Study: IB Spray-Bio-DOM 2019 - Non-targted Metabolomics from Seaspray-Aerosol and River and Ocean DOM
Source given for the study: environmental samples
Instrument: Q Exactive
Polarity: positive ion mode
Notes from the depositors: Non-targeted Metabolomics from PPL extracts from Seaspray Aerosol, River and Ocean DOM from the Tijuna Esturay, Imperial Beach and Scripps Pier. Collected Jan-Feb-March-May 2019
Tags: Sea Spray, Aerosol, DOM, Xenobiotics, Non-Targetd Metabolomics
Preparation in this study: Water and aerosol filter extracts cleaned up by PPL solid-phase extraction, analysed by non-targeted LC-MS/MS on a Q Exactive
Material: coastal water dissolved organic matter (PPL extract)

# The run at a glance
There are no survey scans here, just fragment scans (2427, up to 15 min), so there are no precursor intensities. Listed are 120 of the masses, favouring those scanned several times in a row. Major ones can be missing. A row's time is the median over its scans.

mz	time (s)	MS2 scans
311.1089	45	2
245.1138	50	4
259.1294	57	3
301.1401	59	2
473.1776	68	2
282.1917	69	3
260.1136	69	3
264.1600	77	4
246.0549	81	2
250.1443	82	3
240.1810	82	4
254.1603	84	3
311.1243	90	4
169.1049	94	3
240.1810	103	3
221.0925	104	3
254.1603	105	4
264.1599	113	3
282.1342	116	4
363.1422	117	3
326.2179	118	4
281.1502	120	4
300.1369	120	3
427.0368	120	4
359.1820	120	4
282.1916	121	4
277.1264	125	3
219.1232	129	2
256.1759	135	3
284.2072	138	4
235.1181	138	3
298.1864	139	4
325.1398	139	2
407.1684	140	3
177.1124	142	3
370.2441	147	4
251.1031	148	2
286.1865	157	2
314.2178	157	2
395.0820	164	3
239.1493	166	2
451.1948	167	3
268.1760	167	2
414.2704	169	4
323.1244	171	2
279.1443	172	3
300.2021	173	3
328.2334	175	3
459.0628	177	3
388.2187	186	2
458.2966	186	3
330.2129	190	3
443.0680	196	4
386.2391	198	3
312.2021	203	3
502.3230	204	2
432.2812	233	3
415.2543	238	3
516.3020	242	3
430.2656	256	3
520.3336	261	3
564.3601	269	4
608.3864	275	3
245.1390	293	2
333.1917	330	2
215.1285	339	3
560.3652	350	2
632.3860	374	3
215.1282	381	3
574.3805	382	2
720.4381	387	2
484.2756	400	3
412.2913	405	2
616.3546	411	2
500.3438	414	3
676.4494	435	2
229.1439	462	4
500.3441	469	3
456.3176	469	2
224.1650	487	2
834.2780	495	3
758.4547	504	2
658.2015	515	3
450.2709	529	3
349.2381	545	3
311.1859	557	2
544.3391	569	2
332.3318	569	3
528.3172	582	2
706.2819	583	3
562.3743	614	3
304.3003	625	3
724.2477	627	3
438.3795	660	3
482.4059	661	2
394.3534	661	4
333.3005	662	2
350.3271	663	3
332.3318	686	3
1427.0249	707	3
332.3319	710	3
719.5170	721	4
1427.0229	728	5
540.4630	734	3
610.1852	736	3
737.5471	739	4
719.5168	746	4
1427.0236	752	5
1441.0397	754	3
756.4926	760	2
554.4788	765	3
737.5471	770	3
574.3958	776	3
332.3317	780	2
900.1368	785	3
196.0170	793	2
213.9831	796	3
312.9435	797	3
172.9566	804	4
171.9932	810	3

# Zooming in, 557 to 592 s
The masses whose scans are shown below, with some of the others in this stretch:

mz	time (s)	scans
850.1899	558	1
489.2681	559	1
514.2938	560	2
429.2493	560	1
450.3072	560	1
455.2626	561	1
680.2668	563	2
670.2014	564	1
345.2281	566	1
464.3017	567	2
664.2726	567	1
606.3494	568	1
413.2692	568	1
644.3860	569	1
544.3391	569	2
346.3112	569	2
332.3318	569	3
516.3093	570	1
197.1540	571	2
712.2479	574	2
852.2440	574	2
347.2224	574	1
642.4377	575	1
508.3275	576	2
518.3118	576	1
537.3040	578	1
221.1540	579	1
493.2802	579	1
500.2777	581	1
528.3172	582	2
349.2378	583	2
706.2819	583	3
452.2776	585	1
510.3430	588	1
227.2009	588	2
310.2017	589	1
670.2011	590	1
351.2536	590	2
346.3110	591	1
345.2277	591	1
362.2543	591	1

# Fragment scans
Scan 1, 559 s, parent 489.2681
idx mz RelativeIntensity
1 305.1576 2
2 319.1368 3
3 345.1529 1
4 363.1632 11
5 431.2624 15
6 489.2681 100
Likely formula C22H42O10 ([M+Na]+, ion C22H42NaO10+). (p = 0.99). Class: Carboxylic acids and derivatives.
Peaks:
- 305.1576: C12H26NaO7+ (loss of C10H16O3)
- 319.1368: C12H24NaO8+ (loss of C10H18O2)
- 345.1529: C14H26NaO8+ (loss of C8H16O2)
- 363.1632: C14H28NaO9+ (loss of C8H14O)
- 431.2624: C20H40NaO8+ (loss of C2H2O2)
- 489.2681: precursor
Chance of each structure for C22H42O10 [M+Na]+:
- CCCCCCCC(=O)OCCOCCOCCOCCOCCOCCOCC(=O)O, p=43%
- CCCCC(CC)C(=O)OCCOCCOCCOCCOCCOCCOCC(=O)O, p=28%
- none of these, p=29%

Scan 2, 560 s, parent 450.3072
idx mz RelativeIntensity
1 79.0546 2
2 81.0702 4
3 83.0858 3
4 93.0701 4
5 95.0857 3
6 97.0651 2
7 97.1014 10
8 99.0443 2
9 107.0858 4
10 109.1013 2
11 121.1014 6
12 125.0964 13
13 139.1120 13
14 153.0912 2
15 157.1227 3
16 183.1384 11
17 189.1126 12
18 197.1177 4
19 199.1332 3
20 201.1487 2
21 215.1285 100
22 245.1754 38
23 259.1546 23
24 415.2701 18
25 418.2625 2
Likely formula C22H40O8 ([M+NH4]+, ion C22H44NO8+). (p = 1.00).
Peaks:
- 81.0702: C6H9+
- 97.1014: C7H13+
- 121.1014: C9H13+
- 125.0964: C8H13O+
- 139.1120: C9H15O+
- 183.1384: C11H19O2+
- 189.1126: C9H17O4+
- 215.1285: C11H19O4+
- 245.1754: C13H25O4+
- 259.1546: C13H23O5+ (loss of C9H21NO3)
- 415.2701: C22H39O7+ (loss of H2O + NH3)

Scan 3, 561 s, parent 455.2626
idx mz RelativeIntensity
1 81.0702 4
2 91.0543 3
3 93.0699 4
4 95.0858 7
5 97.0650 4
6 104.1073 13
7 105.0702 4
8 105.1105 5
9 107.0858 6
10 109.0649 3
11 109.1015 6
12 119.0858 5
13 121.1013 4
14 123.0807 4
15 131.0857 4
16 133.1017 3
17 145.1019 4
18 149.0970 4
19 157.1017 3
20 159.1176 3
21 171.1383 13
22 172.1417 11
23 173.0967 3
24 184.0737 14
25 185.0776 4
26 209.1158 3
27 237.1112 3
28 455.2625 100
Comes out with scan 2, and the two masses fit one molecule, C22H40O8, as [M+NH4]+ there and [M+Na]+ here. Without that clue: Fragments with one fitting formula: 171.1383 C10H19O2+, 159.1176 C12H15+, 157.1017 C12H13+, 145.1019 C11H13+, 131.0857 C10H11+, 123.0807 C8H11O+, 121.1013 C9H13+, 119.0858 C9H11+, 109.1015 C8H13+, 109.0649 C7H9O+, 107.0858 C8H11+, 105.0702 C8H9+, 104.1073 C5H14NO+, 97.0650 C6H9O+, 95.0858 C7H11+, 93.0699 C7H9+, 91.0543 C7H7+, 81.0702 C6H9+.

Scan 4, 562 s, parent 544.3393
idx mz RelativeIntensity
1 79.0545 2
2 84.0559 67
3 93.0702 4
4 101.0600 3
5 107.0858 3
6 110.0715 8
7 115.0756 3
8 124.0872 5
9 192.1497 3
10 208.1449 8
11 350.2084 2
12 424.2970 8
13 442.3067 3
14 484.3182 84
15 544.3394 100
Likely formula C30H45N3O6 ([M+H]+, ion C30H46N3O6+). (p = 0.86).
Peaks:
- 84.0559: C3H6N3+
- 93.0702: C7H9+
- 110.0715: C5H8N3+
- 124.0872: C6H10N3+
- 208.1449: C11H18N3O+
- 424.2970: C26H38N3O2+ (loss of C4H8O4)
- 484.3182: C28H42N3O4+ (loss of C2H4O2)
- 544.3394: precursor

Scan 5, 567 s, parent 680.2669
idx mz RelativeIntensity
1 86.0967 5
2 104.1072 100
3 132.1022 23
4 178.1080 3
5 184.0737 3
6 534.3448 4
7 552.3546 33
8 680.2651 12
Fragments with one fitting formula: 132.1022 C6H14NO2+, 104.1072 C5H14NO+, 86.0967 C5H12N+.

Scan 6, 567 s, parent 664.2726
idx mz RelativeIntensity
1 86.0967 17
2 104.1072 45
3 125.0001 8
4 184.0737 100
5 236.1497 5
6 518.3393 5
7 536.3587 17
Fragments with one fitting formula: 104.1072 C5H14NO+, 86.0967 C5H12N+.

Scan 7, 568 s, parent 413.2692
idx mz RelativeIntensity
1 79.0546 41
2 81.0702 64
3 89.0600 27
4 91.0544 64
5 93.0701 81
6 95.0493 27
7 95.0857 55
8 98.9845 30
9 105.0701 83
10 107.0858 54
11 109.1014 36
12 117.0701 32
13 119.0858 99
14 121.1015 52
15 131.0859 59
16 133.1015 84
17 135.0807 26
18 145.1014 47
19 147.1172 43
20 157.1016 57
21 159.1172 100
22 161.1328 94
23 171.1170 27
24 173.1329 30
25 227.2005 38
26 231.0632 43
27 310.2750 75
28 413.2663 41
Likely formula C26H36O4 ([M+H]+, ion C26H37O4+). (p = 0.86).
Peaks:
- 79.0546: C6H7+
- 81.0702: C6H9+
- 91.0544: C7H7+
- 93.0701: C7H9+
- 95.0493: C6H7O+
- 95.0857: C7H11+
- 105.0701: C8H9+
- 107.0858: C8H11+
- 109.1014: C8H13+
- 117.0701: C9H9+
- 119.0858: C9H11+
- 121.1015: C9H13+
- 131.0859: C10H11+
- 135.0807: C9H11O+
- 145.1014: C11H13+
- 147.1172: C11H15+
- 157.1016: C12H13+
- 159.1172: C12H15+
- 161.1328: C12H17+
- 171.1170: C13H15+
- 173.1329: C13H17+
- 227.2005: C14H27O2+ (loss of C12H10O2)
- 413.2663: precursor

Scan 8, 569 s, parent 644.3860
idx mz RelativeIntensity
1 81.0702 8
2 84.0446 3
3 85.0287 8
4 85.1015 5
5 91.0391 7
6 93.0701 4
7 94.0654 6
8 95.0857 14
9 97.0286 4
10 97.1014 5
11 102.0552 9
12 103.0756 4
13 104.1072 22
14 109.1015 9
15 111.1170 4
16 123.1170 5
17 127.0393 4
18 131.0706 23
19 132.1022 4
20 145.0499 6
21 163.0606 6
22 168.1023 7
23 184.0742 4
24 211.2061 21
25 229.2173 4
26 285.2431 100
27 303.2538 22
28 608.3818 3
Ion formula C29H58NO14+; adduct and structure open. (p = 0.99). Class: Glycerolipids.
Peaks:
- 81.0702: C6H9+
- 85.0287: C4H5O2+
- 85.1015: C6H13+
- 91.0391: C3H7O3+
- 93.0701: C7H9+
- 95.0857: C7H11+
- 97.1014: C7H13+
- 103.0756: C5H11O2+
- 109.1015: C8H13+
- 123.1170: C9H15+
- 127.0393: C6H7O3+
- 131.0706: C6H11O3+
- 145.0499: C6H9O4+
- 163.0606: C6H11O5+
- 168.1023: C9H14NO2+
- 211.2061: C14H27O+
- 229.2173: C14H29O2+
- 285.2431: C17H33O3+
- 303.2538: C17H35O4+

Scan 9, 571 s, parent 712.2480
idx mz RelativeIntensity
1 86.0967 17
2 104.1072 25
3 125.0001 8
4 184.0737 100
Fragments with one fitting formula: 104.1072 C5H14NO+, 86.0967 C5H12N+.

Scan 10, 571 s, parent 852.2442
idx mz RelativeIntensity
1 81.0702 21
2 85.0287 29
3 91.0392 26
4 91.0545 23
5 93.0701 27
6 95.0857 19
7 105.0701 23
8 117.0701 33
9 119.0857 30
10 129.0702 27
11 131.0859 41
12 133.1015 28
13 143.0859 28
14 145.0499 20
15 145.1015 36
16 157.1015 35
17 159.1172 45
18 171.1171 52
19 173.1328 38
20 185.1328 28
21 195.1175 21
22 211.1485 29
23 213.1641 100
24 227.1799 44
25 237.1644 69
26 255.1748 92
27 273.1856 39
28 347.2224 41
Fragments with one fitting formula: 173.1328 C13H17+, 171.1171 C13H15+, 159.1172 C12H15+, 157.1015 C12H13+, 145.1015 C11H13+, 145.0499 C6H9O4+, 143.0859 C11H11+, 131.0859 C10H11+, 129.0702 C10H9+, 119.0857 C9H11+, 117.0701 C9H9+, 105.0701 C8H9+, 95.0857 C7H11+, 93.0701 C7H9+, 91.0545 C7H7+, 91.0392 C3H7O3+, 85.0287 C4H5O2+, 81.0702 C6H9+.

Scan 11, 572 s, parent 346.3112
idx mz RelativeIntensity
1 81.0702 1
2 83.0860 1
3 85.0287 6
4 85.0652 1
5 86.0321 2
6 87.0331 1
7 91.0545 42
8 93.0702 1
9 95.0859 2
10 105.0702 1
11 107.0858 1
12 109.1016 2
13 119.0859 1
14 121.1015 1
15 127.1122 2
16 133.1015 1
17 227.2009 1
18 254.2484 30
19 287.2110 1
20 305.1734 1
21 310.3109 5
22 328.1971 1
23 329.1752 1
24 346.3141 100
Formula candidates: C23H40NO+, score 0.83. The first would be C23H39NO as [M+H]+. Under C23H40NO+: fragments: 254.2484 C16H32NO+, 127.1122 C8H15O+, 95.0859 C7H11+, 91.0545 C7H7+.

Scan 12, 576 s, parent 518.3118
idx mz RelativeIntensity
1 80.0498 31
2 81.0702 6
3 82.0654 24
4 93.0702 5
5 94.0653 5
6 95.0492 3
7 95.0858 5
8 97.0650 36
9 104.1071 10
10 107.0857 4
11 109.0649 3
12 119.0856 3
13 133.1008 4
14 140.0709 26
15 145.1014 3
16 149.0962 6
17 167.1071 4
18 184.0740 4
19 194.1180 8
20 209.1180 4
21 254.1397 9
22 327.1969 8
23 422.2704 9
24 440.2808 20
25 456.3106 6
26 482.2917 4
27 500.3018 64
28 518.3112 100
Ion formula C29H44NO7+; adduct and structure open. (p = 0.98).
Peaks:
- 80.0498: C5H6N+
- 81.0702: C6H9+
- 82.0654: C5H8N+
- 93.0702: C7H9+
- 94.0653: C6H8N+
- 95.0492: C6H7O+
- 95.0858: C7H11+
- 97.0650: C6H9O+
- 104.1071: C5H14NO+
- 107.0857: C8H11+
- 109.0649: C7H9O+
- 119.0856: C9H11+
- 140.0709: C7H10NO2+
- 145.1014: C11H13+
- 149.0962: C10H13O+
- 167.1071: C10H15O2+
- 194.1180: C11H16NO2+
- 209.1180: C12H17O3+
- 254.1397: C13H20NO4+
- 327.1969: C21H27O3+ (loss of C8H17NO4)
- 422.2704: C27H36NO3+
- 440.2808: C27H38NO4+ (loss of C2H6O3)
- 456.3106: C28H42NO4+ (loss of CH2O3)
- 482.2917: C29H40NO5+ (loss of 2 H2O)
- 500.3018: C29H42NO6+ (loss of H2O)
- 518.3112: precursor

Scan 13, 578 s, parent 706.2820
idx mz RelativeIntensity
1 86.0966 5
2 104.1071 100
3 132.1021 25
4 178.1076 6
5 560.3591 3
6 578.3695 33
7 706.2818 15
Fragments with one fitting formula: 132.1021 C6H14NO2+, 104.1071 C5H14NO+.

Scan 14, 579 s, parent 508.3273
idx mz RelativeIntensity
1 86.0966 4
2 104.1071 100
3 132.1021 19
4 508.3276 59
[M+H]+ of C28H45NO7; probably CCC=CCC=CCC=CCC=CCC=CCC(=O)OCC(O)COC(OCC[N+](C)(C)C)C(=O)[O-] or a near isomer. (p = 0.71).
Peaks:
- 104.1071: C5H14NO+
- 132.1021: C6H14NO2+
- 508.3276: precursor

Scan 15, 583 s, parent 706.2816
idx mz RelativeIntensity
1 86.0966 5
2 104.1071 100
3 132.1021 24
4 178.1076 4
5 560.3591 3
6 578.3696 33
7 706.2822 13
Fragments with one fitting formula: 132.1021 C6H14NO2+, 104.1071 C5H14NO+.

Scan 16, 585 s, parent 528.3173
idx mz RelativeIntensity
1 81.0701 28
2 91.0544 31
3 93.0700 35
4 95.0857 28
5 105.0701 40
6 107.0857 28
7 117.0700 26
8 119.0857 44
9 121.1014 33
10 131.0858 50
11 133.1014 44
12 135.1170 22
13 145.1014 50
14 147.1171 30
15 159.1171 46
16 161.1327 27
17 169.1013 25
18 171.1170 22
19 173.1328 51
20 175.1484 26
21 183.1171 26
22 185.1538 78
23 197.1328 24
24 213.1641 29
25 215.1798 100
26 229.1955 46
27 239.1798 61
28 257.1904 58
Best ion formula, uncertain: C27H46NO9+. (p = 0.60).
Peaks:
- 81.0701: C6H9+
- 91.0544: C7H7+
- 93.0700: C7H9+
- 95.0857: C7H11+
- 105.0701: C8H9+
- 107.0857: C8H11+
- 117.0700: C9H9+
- 119.0857: C9H11+
- 121.1014: C9H13+
- 131.0858: C10H11+
- 135.1170: C10H15+
- 145.1014: C11H13+
- 147.1171: C11H15+
- 159.1171: C12H15+
- 161.1327: C12H17+
- 169.1013: C13H13+
- 171.1170: C13H15+
- 173.1328: C13H17+
- 175.1484: C13H19+
- 183.1171: C14H15+
- 185.1538: C11H21O2+
- 197.1328: C15H17+
- 213.1641: C16H21+
- 215.1798: C16H23+
- 229.1955: C17H25+
- 239.1798: C18H23+
- 257.1904: C18H25O+

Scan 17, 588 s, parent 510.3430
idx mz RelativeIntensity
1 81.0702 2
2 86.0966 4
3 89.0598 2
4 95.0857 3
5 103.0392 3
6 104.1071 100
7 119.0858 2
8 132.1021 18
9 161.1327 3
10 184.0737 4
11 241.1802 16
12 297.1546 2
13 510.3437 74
[M+H]+ of C28H47NO7; probably LDGCC 18:4, CCC=CCC=CCC=CCC=CCCCCC(=O)OCC(O)COC(OCC[N+](C)(C)C)C(=O)[O-] or a near isomer. (p = 0.73).
Peaks:
- 86.0966: C5H12N+
- 104.1071: C5H14NO+
- 132.1021: C6H14NO2+
- 241.1802: C14H25O3+
- 510.3437: precursor

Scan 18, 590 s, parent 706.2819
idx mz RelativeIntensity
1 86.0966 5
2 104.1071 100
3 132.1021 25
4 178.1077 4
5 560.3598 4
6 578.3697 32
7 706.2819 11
Fragments with one fitting formula: 132.1021 C6H14NO2+, 104.1071 C5H14NO+.

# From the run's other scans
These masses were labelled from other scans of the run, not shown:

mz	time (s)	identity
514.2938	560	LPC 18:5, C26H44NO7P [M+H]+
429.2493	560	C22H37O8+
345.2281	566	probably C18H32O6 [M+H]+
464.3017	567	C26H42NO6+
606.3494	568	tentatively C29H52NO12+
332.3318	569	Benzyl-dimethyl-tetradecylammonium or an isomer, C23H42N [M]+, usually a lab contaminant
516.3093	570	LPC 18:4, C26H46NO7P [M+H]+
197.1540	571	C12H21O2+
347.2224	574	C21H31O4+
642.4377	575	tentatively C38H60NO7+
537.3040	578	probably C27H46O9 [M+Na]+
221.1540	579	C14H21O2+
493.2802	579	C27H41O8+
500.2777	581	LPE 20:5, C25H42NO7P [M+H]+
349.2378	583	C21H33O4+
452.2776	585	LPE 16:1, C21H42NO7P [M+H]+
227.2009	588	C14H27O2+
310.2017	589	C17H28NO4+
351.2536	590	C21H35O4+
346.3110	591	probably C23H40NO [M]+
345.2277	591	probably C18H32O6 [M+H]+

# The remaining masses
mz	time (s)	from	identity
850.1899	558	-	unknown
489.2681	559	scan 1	probably C22H42O10 [M+Na]+
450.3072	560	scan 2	probably C22H40O8 [M+NH4]+
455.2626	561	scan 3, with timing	probably [M+Na]+ of the molecule that gives 450.3072 (C22H40O8)
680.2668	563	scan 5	unknown
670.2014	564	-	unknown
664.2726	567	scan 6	unknown
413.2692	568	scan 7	probably C26H36O4 [M+H]+
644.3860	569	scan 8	C29H58NO14+
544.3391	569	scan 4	probably C30H45N3O6 [M+H]+
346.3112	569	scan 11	unknown
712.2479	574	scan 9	unknown
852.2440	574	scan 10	unknown
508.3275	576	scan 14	likely CCC=CCC=CCC=CCC=CCC=CCC(=O)OCC(O)COC(OCC[N+](C)(C)C)C(=O)[O-] or an isomer, C28H45NO7 [M+H]+
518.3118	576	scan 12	C29H44NO7+
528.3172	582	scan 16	tentatively C27H46NO9+
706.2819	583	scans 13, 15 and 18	unknown
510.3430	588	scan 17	likely LDGCC 18:4 or an isomer, C28H47NO7 [M+H]+
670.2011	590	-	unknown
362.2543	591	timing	probably [M+NH4]+ of the molecule that gives 345.2277 (C18H32O6)

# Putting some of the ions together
- At 560 s, 2 masses probably come from one molecule, C22H40O8: 450.3072 [M+NH4]+ and 455.2626 [M+Na]+.
- At 591 s, 2 masses probably come from one molecule, C18H32O6: 345.2277 [M+H]+ and 362.2543 [M+NH4]+.